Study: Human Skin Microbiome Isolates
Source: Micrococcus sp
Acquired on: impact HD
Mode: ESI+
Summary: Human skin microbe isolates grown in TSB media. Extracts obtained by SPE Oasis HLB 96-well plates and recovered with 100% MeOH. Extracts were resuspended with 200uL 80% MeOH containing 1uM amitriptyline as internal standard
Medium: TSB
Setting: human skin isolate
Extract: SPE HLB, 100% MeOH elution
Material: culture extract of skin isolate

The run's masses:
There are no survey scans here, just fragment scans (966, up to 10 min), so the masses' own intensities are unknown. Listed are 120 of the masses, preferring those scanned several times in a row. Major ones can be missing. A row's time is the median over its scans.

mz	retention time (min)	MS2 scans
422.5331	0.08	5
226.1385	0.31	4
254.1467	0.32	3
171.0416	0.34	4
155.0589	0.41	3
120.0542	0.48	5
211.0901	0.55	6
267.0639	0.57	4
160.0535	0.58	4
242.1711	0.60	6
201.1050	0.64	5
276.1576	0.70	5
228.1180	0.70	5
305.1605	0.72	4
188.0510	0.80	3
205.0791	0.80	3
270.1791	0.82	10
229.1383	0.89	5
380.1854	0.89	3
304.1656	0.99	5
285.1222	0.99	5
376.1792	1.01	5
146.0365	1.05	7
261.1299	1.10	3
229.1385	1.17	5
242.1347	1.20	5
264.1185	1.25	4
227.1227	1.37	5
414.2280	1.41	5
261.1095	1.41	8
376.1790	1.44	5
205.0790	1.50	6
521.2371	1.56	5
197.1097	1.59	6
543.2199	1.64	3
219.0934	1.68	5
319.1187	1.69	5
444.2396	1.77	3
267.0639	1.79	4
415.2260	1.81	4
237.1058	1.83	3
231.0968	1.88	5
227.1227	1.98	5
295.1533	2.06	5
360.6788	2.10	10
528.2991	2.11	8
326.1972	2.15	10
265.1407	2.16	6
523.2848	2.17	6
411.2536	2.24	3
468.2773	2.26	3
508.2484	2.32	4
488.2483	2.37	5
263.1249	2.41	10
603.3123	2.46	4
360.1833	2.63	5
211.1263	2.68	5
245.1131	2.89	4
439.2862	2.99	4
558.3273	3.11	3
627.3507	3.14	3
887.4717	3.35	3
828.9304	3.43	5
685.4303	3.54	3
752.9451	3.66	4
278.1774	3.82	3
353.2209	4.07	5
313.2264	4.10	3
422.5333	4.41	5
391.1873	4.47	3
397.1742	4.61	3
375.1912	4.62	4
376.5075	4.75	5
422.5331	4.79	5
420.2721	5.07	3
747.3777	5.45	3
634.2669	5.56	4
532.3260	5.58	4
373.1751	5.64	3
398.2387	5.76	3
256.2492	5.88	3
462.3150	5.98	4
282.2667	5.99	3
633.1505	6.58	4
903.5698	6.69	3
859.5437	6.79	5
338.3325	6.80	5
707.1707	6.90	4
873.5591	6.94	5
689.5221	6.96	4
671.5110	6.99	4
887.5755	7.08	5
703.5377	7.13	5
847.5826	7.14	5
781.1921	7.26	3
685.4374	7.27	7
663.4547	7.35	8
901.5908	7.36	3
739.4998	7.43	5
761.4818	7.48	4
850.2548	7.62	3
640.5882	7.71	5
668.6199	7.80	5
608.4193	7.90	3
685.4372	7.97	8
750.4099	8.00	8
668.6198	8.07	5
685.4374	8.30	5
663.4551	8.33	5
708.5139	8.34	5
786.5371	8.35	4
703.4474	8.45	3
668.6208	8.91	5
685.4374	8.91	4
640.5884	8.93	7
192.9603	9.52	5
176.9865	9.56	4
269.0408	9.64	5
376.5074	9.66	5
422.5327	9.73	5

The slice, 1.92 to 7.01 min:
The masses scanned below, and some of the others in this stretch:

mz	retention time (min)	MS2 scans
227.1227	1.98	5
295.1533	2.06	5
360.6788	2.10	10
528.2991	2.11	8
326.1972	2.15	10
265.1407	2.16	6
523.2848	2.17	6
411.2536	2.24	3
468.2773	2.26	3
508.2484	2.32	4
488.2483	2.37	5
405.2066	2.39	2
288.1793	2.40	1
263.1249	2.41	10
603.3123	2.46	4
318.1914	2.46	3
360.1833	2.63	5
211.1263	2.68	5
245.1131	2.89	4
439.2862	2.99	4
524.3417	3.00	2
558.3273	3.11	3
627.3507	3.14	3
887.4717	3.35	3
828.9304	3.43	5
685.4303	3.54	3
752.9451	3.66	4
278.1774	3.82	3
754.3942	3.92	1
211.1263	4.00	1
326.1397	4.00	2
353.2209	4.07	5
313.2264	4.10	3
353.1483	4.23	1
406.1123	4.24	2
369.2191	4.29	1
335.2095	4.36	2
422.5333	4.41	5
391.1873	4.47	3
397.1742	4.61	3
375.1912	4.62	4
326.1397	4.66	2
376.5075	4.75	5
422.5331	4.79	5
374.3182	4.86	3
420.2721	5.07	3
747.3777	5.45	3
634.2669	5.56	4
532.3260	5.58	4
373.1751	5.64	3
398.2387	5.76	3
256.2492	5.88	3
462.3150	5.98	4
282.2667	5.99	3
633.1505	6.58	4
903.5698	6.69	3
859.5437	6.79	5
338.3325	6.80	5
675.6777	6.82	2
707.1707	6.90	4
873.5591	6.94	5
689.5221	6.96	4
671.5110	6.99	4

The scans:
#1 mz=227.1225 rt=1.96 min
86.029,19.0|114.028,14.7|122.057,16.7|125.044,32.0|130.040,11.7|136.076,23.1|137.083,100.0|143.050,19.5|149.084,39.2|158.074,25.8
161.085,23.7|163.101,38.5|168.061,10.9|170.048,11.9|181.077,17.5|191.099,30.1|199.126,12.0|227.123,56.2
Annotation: Low-mass fragments fit 136.076 C8H10NO+. Possible markers: 136.076 (tyrosine immonium). No confident formula. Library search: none.

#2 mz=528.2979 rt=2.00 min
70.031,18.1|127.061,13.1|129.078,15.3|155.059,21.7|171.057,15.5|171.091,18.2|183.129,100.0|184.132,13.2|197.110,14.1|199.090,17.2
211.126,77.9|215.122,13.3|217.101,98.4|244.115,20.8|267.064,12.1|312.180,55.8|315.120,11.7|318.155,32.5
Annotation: Low-mass fragments fit 171.091 C11H11N2+. No confident formula. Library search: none.

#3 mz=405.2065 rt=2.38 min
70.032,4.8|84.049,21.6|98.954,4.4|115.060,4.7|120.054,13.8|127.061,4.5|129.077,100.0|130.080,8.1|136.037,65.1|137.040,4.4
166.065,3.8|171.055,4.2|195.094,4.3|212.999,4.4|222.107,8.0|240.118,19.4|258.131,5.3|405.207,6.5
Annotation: Likely magnesium adduct ion: MgC14H34N2O8Na+.

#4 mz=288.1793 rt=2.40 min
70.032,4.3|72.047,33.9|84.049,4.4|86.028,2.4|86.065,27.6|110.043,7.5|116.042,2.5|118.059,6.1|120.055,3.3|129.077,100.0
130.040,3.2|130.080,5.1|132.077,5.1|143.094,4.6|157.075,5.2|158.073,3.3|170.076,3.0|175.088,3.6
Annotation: Likely magnesium adduct ion: MgC13H28O5+.

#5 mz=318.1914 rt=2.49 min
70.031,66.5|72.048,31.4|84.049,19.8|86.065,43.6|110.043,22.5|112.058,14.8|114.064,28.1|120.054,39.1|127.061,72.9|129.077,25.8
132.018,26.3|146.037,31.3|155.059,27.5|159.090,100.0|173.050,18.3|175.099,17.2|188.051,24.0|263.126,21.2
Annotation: No confident formula. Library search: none.

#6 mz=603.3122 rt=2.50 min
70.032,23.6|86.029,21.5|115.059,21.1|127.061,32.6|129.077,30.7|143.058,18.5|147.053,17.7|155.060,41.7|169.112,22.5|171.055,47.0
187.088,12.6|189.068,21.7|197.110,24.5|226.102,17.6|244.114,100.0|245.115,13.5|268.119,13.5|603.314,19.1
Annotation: No confident formula. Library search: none.

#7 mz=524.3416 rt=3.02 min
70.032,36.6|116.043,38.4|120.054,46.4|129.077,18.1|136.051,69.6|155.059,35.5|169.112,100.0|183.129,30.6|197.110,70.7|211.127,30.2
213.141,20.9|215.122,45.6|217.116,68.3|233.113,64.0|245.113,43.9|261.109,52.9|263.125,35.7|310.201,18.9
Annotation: No confident formula. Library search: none.

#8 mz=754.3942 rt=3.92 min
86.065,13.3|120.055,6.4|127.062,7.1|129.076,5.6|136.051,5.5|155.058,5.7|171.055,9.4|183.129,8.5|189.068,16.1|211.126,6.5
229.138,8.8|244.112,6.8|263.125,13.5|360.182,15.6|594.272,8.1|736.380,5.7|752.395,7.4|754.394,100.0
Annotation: Mass differences fit H2O to 736.380. No confident formula. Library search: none.

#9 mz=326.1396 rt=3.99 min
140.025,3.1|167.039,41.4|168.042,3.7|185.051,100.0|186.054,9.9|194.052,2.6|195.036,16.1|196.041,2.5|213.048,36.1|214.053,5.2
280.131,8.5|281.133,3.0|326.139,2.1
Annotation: Best ion formula, uncertain: C19H20NO4+. Some main peaks are unassigned, so the spectrum may be mixed.

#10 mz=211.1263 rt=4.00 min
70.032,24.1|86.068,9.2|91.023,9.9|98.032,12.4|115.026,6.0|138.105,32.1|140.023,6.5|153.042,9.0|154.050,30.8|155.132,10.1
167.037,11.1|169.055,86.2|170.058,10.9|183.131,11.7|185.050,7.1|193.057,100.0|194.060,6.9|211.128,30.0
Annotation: Mass differences fit CO to 183.131. No confident formula. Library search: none.

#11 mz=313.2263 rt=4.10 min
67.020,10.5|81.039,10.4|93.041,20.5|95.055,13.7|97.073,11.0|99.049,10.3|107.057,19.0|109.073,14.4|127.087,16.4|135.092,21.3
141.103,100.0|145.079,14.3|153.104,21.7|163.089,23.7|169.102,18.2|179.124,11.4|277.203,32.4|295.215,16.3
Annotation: Mass differences fit H2O to 295.215. Low-mass fragments fit 135.092 C8H11N2+, 127.087 C6H11N2O+. No confident formula. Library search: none.

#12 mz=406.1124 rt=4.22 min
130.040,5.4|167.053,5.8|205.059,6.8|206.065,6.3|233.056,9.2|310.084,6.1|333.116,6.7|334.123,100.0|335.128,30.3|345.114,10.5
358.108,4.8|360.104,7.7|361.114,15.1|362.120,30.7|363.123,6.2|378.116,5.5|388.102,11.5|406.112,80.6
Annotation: Mass differences fit H2O to 388.102. Low-mass fragments fit 130.040 C7H4N3+. No confident formula. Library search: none.

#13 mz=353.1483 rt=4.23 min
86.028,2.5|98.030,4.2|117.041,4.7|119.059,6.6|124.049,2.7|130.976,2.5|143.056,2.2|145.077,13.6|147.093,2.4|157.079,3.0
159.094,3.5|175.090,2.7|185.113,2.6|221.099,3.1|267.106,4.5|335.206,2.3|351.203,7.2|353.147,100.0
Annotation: Best ion formula, uncertain: C18H22N2NaO4+. This scan alone may not settle the call.

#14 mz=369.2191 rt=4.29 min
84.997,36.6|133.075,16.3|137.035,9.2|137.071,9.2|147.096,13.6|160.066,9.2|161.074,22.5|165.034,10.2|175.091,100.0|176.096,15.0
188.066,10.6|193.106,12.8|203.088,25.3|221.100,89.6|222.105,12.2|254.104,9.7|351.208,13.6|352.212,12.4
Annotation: Mass differences fit H2O to 351.208. Low-mass fragments fit 137.071 C7H9N2O+. No confident formula. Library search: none.

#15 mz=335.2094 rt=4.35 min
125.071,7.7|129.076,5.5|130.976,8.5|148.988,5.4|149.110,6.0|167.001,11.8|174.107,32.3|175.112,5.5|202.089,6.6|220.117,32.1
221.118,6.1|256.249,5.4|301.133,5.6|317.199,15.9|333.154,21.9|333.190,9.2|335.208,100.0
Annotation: Mass differences fit H2O to 317.199. Low-mass fragments fit 125.071 C6H9N2O+. No confident formula. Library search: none.

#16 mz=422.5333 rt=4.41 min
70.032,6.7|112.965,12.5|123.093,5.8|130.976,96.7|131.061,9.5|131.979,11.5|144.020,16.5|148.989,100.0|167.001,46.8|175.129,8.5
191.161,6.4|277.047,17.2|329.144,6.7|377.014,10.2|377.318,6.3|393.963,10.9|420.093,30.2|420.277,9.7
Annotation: Likely inorganic or metal-containing ion. This scan alone may not settle the call.

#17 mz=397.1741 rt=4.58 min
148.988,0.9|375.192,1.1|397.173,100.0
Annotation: Best ion formula, uncertain: C20H26N2NaO5+. This scan alone may not settle the call.

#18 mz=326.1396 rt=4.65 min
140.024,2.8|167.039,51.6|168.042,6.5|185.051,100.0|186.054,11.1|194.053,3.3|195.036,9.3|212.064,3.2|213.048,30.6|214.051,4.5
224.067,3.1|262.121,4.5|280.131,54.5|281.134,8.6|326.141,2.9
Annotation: Best ion formula, uncertain: C19H20NO4+. Some main peaks are unassigned, so the spectrum may be mixed.

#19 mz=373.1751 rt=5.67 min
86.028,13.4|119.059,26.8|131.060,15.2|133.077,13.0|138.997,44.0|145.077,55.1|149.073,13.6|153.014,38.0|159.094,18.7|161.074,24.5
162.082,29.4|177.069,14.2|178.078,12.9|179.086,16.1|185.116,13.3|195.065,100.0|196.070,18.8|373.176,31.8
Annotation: Best ion formula, uncertain: C20H25N2O5+. This ion alone may not settle the call.

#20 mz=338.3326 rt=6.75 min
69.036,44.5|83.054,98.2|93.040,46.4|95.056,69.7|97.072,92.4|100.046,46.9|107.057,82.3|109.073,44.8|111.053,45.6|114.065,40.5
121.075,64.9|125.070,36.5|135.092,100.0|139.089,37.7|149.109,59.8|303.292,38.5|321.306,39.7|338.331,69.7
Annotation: Mass differences fit NH3 to 321.306. Low-mass fragments fit 135.092 C8H11N2+. No confident formula. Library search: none.

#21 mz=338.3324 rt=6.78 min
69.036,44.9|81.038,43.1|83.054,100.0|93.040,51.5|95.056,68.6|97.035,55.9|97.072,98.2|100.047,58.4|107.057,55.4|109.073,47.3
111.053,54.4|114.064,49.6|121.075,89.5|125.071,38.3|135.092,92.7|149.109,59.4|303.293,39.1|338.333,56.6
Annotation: Low-mass fragments fit 125.071 C6H9N2O+. No confident formula. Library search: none.

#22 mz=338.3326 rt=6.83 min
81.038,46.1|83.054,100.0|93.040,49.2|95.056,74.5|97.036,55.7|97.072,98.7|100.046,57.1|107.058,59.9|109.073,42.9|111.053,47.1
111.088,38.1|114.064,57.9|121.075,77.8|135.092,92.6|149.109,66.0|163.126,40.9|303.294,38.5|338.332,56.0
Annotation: Low-mass fragments fit 135.092 C8H11N2+. No confident formula. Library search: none.

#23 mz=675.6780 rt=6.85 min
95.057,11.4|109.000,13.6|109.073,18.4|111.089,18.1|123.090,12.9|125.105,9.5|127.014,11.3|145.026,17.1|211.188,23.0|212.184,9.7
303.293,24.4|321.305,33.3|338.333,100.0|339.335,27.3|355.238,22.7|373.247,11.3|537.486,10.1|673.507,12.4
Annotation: No confident formula. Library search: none.

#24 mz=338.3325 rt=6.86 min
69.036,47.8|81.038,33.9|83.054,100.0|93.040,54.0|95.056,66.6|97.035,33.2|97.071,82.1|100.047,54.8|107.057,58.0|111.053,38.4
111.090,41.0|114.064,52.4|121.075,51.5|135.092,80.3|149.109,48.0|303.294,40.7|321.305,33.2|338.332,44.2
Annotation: Mass differences fit NH3 to 321.305, H2O + NH3 to 303.294. Low-mass fragments fit 135.092 C8H11N2+. No confident formula. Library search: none.

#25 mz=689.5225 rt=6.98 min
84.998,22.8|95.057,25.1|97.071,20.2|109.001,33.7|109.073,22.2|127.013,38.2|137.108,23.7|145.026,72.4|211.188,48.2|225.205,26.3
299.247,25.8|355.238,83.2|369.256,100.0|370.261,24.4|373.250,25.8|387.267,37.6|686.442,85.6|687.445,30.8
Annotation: Low-mass fragments fit 137.108 C8H13N2+. No confident formula. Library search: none.

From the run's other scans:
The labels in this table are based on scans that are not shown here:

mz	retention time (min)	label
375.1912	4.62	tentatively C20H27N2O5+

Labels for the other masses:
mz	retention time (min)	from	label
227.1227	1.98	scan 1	unknown
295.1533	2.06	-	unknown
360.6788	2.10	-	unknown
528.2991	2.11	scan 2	unknown
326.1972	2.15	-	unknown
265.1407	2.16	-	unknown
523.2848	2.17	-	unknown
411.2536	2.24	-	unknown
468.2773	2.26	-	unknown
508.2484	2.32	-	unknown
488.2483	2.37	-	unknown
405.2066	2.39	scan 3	probably a magnesium adduct ion
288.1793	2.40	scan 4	probably a magnesium adduct ion
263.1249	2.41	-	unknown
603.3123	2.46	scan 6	unknown
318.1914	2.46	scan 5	unknown
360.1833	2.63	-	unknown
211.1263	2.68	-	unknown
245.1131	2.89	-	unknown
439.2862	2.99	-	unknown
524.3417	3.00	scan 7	unknown
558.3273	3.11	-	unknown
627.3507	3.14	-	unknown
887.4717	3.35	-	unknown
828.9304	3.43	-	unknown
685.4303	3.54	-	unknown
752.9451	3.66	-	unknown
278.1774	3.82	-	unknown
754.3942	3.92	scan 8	unknown
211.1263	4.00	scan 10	unknown
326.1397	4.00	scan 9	tentatively C19H20NO4+ (the spectrum may be mixed)
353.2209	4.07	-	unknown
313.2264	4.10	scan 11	unknown
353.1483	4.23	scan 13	tentatively C18H22N2NaO4+
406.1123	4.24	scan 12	unknown
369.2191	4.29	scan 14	unknown
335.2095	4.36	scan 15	unknown
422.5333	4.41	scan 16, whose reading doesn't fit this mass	unknown
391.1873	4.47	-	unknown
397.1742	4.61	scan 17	tentatively C20H26N2NaO5+
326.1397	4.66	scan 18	tentatively C19H20NO4+ (the spectrum may be mixed)
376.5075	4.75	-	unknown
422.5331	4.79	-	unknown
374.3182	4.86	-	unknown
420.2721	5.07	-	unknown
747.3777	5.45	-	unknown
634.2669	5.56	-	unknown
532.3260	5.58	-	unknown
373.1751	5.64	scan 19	tentatively C20H25N2O5+
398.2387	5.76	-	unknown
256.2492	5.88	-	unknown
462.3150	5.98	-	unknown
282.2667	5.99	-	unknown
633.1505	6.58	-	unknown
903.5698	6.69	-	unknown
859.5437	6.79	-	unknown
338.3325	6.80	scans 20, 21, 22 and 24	unknown
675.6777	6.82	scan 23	unknown
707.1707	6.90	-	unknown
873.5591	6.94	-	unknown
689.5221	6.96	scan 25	unknown
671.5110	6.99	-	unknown